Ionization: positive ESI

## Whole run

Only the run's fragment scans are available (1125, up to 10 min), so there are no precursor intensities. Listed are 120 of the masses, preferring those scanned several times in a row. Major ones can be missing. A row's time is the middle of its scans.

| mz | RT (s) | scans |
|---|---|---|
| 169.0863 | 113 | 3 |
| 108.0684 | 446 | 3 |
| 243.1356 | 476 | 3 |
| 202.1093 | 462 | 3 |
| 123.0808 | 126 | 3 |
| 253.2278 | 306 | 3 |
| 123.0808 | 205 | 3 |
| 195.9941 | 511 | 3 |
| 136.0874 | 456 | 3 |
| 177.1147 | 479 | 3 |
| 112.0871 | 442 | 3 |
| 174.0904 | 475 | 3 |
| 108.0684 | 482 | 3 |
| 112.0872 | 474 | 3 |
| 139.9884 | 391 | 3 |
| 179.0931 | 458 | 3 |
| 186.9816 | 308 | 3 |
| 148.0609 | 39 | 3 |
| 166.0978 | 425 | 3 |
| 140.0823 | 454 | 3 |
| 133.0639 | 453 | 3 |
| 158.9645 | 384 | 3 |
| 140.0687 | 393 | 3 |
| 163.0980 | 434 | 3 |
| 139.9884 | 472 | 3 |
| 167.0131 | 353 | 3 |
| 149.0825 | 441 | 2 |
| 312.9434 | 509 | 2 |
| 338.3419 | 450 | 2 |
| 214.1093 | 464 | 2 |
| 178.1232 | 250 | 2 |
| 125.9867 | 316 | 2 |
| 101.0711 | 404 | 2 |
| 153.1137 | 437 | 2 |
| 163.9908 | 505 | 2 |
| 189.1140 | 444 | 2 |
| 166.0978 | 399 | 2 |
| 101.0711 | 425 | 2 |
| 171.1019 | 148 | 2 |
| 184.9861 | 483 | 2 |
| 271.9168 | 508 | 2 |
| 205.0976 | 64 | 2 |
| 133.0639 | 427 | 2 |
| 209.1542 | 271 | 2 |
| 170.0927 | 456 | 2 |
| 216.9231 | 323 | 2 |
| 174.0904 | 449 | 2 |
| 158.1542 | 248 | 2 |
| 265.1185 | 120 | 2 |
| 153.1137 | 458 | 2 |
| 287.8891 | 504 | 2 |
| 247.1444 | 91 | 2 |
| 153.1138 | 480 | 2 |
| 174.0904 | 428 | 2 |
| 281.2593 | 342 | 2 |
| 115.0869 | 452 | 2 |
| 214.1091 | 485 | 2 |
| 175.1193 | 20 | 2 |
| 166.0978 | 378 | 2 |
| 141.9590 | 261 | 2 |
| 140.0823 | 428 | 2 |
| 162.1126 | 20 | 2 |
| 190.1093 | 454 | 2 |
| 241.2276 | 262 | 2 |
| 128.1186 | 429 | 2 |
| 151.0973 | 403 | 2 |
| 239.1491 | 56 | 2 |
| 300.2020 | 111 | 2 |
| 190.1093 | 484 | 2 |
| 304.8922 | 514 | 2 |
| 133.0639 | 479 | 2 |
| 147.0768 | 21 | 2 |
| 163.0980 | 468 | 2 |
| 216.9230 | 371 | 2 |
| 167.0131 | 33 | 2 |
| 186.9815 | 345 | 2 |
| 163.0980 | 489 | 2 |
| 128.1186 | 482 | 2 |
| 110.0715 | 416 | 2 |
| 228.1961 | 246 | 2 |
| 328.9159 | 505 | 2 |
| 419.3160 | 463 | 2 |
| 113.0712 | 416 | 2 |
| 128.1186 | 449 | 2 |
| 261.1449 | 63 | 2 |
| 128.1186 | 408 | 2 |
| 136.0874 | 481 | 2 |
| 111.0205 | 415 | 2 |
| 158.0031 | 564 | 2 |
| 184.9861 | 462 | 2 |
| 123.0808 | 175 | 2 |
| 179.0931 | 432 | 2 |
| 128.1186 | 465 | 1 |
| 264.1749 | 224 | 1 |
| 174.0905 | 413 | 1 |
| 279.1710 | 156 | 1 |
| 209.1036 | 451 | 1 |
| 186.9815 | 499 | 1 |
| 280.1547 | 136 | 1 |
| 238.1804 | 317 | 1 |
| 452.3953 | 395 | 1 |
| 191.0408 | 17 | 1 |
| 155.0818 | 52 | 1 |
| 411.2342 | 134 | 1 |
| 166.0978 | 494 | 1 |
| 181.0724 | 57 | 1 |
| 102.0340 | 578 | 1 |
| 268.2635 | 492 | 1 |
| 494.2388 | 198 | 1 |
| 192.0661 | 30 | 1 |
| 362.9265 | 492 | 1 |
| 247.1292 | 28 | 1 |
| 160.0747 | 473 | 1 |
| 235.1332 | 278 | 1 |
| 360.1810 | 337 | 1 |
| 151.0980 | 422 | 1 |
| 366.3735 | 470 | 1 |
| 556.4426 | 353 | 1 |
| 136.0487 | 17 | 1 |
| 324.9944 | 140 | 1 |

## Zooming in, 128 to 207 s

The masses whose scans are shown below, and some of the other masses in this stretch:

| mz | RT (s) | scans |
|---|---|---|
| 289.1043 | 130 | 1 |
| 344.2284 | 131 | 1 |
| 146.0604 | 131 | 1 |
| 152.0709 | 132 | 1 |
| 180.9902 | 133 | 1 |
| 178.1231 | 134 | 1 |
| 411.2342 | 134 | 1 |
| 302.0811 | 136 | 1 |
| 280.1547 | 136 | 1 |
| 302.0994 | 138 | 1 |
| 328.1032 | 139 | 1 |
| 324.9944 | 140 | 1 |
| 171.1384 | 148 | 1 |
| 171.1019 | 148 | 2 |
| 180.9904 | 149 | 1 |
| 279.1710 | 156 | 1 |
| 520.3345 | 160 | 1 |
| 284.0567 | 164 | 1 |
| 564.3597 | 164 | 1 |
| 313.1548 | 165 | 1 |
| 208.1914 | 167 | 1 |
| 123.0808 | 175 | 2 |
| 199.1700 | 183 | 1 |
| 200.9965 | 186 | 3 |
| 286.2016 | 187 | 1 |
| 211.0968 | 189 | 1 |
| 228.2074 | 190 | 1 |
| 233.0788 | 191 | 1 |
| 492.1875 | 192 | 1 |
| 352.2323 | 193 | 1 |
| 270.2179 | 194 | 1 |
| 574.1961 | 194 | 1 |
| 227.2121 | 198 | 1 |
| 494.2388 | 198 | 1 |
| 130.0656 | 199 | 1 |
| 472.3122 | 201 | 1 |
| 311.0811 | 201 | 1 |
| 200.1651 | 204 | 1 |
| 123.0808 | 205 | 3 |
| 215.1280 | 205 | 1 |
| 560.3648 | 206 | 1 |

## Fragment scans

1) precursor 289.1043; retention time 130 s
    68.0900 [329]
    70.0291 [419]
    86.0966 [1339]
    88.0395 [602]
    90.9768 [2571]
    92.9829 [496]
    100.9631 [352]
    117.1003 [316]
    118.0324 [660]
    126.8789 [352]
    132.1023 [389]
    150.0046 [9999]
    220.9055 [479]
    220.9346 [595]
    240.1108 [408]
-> Best ion formula, uncertain: C12H21N2O2S2+.
Annotated peaks:
70.0291 C3H4NO+
86.0966 C5H12N+
88.0395 C3H6NO2+
118.0324 C4H8NOS+ (loss of C8H13NOS)
150.0046 C4H8NOS2+ (loss of C8H13NO)

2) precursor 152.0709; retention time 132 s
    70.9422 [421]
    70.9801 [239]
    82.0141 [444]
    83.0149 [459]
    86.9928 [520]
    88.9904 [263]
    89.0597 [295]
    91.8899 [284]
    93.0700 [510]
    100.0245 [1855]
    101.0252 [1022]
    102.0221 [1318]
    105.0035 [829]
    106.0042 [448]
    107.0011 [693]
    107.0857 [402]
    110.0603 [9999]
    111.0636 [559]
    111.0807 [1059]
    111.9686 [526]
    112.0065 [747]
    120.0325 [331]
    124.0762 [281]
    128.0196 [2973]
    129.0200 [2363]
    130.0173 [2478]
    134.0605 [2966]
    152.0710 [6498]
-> Acetaminophen, CC(=O)Nc1ccc(O)cc1; C8H9NO2, [M+H]+. No standard was run.

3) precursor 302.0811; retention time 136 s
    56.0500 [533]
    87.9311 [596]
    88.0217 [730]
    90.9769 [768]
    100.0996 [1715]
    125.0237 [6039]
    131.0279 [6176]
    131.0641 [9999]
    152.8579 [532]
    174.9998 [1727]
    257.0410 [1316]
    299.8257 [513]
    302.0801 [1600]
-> Likely CNC(=C[N+](=O)[O-])NCCSCc1ccc(C(=O)O)o1 (C11H15N3O5S, [M+H]+). Class: Furans. A better scan would help confirm this.
Annotated peaks:
56.0500 C3H6N+
88.0217 C3H6NS+
125.0237 C6H5O3+ (loss of C5H11N3O2S)
131.0279 C4H7N2OS+ (loss of C7H9NO4)
131.0641 C5H11N2S+ (loss of C6H5NO5)
302.0801 precursor
Ranked candidates for C11H15N3O5S [M+H]+:
CNC(=C[N+](=O)[O-])NCCSCc1ccc(C(=O)O)o1 (0.72)
something else (0.28)

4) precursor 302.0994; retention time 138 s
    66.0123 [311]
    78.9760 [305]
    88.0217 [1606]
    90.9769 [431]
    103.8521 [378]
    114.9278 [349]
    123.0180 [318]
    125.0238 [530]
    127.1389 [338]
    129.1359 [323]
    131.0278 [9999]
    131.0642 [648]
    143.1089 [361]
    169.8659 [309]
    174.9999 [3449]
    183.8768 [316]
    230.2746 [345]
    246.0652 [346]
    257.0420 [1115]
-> Best ion formula, uncertain: C12H20N3O2S2+.
Annotated peaks:
88.0217 C3H6NS+
131.0278 C4H7N2OS+ (loss of C8H13NOS)
131.0642 C5H11N2S+ (loss of C7H9NO2S)
174.9999 C5H7N2OS2+ (loss of C7H13NO)
257.0420 C10H13N2O2S2+ (loss of C2H7N)

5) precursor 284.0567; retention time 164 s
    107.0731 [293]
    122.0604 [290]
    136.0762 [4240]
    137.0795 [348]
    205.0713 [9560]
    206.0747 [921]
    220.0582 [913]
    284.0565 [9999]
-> Tentatively Cc1c(OCC(F)(F)F)ccnc1CS(C)(=O)=O (C10H12F3NO3S, [M+H]+). Class: Pyridines and derivatives.
Annotated peaks:
205.0713 C9H10F3NO+•
220.0582 C9H9F3NO2+ (loss of CH4OS)
284.0565 precursor
Ranked candidates for C10H12F3NO3S [M+H]+:
Cc1c(OCC(F)(F)F)ccnc1CS(C)(=O)=O (0.56)
Cc1c(OCC(F)(F)F)ccnc1CS(=O)CO (0.08)
something else (0.36)

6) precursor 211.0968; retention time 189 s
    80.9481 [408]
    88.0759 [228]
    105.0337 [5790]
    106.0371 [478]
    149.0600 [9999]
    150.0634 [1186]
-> Likely 2-(2-Hydroxyethoxy)ethyl benzoate, O=C(OCCOCCO)c1ccccc1 (C11H14O4, [M+H]+). Class: Benzene and substituted derivatives.
Annotated peaks:
105.0337 C7H5O+ benzoyl
149.0600 C9H9O2+ (loss of C2H6O2)
Ranked candidates for C11H14O4 [M+H]+:
2-(2-Hydroxyethoxy)ethyl benzoate, O=C(OCCOCCO)c1ccccc1 (0.76)
something else (0.24)

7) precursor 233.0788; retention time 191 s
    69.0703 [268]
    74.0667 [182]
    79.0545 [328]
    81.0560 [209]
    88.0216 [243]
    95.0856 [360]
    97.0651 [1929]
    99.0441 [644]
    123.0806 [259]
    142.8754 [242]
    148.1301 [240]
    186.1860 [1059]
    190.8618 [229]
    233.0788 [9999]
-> Elutes with scan 6, and together they fit one molecule, C11H14O4, as [M+H]+ there and [M+Na]+ here. So this ion is probably C11H14NaO4+.
Annotated peaks:
69.0703 C5H9+ (loss of C6H5NaO4)
79.0545 C6H7+ (loss of C5H7NaO4)
95.0856 C7H11+ (loss of C4H3NaO4)
97.0651 C6H9O+ (loss of C5H5NaO3)
99.0441 C5H7O2+ (loss of C6H7NaO2)
123.0806 C8H11O+ (loss of C3H3NaO3)
233.0788 precursor
Ranked candidates for C11H14O4 [M+Na]+:
Dimethyl carbate, COC(=O)C1C2C=CC(C2)C1C(=O)OC (0.32)
something else (0.68)

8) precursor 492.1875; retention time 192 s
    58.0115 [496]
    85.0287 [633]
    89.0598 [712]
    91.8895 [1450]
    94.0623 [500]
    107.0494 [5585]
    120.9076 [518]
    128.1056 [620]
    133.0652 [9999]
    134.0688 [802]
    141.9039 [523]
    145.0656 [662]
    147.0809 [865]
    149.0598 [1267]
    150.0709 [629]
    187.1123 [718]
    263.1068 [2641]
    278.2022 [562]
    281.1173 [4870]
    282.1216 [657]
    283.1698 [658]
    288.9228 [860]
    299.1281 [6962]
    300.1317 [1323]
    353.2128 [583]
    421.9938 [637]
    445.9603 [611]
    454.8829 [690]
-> Tentatively Enterolactone 3''-glucuronide, O=C1OCC(Cc2cccc(OC3OC(C(=O)O)C(O)C(O)C3O)c2)C1Cc1cccc(O)c1 or a related isomer (C24H26O10, [M+NH4]+). Class: Lignan glycosides.
Annotated peaks:
85.0287 C4H5O2+
89.0598 C4H9O2+
107.0494 C7H7O+
133.0652 C9H9O+
145.0656 C10H9O+
147.0809 C10H11O+
149.0598 C9H9O2+
187.1123 C13H15O+
263.1068 C18H15O2+
281.1173 C18H17O3+
283.1698 C19H23O2+
299.1281 C18H19O4+ (loss of C6H11NO6)
Ranked candidates for C24H26O10 [M+NH4]+:
Enterolactone 3''-glucuronide, O=C1OCC(Cc2cccc(OC3OC(C(=O)O)C(O)C(O)C3O)c2)C1Cc1cccc(O)c1 (0.26)
Enterolactone 3'-glucuronide, O=C1OCC(Cc2cccc(O)c2)C1Cc1cccc(OC2OC(C(=O)O)C(O)C(O)C2O)c1 (0.24)
something else (0.50)

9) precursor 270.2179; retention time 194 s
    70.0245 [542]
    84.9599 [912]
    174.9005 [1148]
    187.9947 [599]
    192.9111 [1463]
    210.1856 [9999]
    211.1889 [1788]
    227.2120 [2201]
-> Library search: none. Candidate ion formulas, none certain: C14H28N3O2+ 0.19. Losses from the precursor: HNCO to 227.2120.

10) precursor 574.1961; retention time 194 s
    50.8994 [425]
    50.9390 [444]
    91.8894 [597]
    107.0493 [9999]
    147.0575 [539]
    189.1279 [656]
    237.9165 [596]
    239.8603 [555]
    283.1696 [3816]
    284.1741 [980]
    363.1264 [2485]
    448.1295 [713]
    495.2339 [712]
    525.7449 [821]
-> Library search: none. Candidate ion formulas, none certain: C29H33KN3O7+ 0.13. Fragments with one fitting formula: 107.0493 C7H7O+.

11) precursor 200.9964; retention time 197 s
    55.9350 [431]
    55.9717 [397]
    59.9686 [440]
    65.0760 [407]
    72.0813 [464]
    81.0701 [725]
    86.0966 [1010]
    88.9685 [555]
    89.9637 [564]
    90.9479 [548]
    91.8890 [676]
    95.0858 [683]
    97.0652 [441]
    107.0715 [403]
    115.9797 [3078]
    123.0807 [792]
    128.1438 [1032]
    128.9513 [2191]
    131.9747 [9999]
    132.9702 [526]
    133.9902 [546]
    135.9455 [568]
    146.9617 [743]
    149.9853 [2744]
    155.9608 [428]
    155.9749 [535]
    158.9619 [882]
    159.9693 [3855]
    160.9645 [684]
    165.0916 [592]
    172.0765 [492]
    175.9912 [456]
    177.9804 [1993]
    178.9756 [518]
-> Reads as inorganic or metal-containing ion.

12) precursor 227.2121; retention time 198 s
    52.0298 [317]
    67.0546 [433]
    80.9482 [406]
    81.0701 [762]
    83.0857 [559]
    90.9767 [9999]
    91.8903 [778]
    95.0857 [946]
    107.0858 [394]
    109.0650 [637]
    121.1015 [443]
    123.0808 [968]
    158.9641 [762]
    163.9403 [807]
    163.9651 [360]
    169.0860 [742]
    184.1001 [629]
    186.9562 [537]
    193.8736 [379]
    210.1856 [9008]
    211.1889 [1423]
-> Best ion formula, uncertain: C13H27N2O+. Some main peaks are unassigned, so the spectrum may be mixed.

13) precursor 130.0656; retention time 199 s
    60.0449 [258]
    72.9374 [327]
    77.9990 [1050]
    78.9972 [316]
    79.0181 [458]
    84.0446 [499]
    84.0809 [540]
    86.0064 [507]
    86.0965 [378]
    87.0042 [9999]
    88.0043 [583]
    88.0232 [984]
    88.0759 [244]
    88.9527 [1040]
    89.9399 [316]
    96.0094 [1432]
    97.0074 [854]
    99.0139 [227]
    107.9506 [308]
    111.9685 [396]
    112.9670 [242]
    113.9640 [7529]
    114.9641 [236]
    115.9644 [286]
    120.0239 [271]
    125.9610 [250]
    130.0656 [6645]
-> Best ion formula, uncertain: C9H8N+. The call may need more than this one scan. Some main peaks are unassigned, so the spectrum may be mixed.

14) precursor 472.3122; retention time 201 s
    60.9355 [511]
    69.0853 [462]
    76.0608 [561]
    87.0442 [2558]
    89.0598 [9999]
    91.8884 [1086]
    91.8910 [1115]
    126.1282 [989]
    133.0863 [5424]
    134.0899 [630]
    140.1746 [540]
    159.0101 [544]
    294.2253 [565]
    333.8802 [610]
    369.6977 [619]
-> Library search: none. Candidate ion formulas, none certain: C21H46NO10+ 0.65. Assuming C21H46NO10+: peaks explained: 133.0863 C6H13O3+, 89.0598 C4H9O2+, 87.0442 C4H7O2+.

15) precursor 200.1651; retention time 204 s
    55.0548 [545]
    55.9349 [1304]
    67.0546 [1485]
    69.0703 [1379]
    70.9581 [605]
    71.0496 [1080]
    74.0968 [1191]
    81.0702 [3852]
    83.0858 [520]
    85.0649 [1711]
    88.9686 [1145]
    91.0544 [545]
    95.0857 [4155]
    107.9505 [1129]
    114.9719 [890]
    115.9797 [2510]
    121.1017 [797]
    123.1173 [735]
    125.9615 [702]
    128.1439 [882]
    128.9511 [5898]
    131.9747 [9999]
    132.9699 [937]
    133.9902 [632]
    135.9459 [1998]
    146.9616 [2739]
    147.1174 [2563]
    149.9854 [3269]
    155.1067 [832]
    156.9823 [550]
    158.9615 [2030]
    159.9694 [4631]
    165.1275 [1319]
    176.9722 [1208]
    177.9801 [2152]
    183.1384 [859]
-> Best ion formula, uncertain: C11H22NO2+. A better scan would help confirm this. Some main peaks are unassigned, so the spectrum may be mixed.

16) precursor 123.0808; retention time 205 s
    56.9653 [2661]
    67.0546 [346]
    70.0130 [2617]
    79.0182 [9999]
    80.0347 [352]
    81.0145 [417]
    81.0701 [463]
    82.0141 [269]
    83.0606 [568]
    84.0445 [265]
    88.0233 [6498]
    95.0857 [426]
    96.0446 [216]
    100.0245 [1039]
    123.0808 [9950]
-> Likely formula C8H10O ([M+H]+, ion C8H11O+).

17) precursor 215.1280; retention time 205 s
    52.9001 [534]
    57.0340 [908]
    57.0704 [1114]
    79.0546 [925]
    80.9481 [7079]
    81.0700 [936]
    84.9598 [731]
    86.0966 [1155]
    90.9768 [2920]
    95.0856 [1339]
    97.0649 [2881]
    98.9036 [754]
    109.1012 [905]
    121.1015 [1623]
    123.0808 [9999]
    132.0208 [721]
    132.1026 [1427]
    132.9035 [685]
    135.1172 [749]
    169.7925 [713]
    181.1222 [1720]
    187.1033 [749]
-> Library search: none. No confident formula. Fragments with one fitting formula: 135.1172 C10H15+, 123.0808 C8H11O+, 121.1015 C9H13+, 109.1012 C8H13+, 97.0649 C6H9O+, 95.0856 C7H11+, 86.0966 C5H12N+, 81.0700 C6H9+, 79.0546 C6H7+, 57.0704 C4H9+, 57.0340 C3H5O+.

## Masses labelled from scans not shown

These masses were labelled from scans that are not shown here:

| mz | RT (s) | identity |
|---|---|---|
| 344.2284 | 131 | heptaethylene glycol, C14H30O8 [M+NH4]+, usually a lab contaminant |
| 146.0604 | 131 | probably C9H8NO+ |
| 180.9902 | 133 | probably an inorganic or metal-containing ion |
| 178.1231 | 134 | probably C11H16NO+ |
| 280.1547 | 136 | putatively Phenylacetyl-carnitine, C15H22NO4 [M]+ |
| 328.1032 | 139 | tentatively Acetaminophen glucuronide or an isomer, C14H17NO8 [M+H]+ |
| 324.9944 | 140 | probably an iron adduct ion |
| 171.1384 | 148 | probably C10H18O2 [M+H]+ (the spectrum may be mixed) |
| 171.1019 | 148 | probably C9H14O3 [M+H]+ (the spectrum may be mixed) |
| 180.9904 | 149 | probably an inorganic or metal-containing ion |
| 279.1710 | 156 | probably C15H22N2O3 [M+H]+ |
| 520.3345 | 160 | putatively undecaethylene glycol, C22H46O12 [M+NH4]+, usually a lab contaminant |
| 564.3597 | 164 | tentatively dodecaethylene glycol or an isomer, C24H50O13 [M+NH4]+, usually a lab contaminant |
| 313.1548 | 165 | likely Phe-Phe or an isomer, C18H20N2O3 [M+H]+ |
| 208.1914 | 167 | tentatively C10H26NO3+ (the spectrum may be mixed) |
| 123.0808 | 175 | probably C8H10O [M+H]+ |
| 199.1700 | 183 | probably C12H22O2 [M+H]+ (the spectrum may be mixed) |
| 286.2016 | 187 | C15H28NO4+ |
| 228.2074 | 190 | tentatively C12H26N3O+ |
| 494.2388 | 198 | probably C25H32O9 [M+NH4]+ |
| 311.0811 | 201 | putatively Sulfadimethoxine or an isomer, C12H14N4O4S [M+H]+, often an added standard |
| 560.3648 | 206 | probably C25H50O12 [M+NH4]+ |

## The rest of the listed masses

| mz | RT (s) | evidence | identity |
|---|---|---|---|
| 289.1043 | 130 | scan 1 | tentatively C12H21N2O2S2+ |
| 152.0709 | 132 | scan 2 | likely Acetaminophen, C8H9NO2 [M+H]+ |
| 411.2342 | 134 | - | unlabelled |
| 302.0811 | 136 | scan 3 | likely CNC(=C[N+](=O)[O-])NCCSCc1ccc(C(=O)O)o1, C11H15N3O5S [M+H]+ |
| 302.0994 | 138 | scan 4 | tentatively C12H20N3O2S2+ |
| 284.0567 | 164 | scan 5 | tentatively Cc1c(OCC(F)(F)F)ccnc1CS(C)(=O)=O, C10H12F3NO3S [M+H]+ |
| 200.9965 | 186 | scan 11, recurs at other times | probably an inorganic or metal-containing ion (perhaps background, or a peak's tail) |
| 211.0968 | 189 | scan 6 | likely 2-(2-Hydroxyethoxy)ethyl benzoate, C11H14O4 [M+H]+, usually a lab contaminant |
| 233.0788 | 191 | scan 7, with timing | probably [M+Na]+ of the molecule that gives 211.0968 (likely 2-(2-Hydroxyethoxy)ethyl benzoate), usually a lab contaminant |
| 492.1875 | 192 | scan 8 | tentatively Enterolactone 3''-glucuronide or an isomer, C24H26O10 [M+NH4]+ |
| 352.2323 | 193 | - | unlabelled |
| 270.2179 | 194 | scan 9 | unlabelled |
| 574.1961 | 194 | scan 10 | unlabelled |
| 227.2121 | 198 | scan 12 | tentatively C13H27N2O+ (the spectrum may be mixed) |
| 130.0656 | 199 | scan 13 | tentatively C9H8N+ (the spectrum may be mixed) |
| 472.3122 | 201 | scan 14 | unlabelled |
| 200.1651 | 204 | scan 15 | tentatively C11H22NO2+ (the spectrum may be mixed) |
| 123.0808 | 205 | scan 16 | probably C8H10O [M+H]+ |
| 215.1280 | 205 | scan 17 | unlabelled |

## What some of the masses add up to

- At 189 s, 2 masses probably come from one molecule, likely 2-(2-Hydroxyethoxy)ethyl benzoate (C11H14O4), usually a lab contaminant: 211.0968 [M+H]+ and 233.0788 [M+Na]+.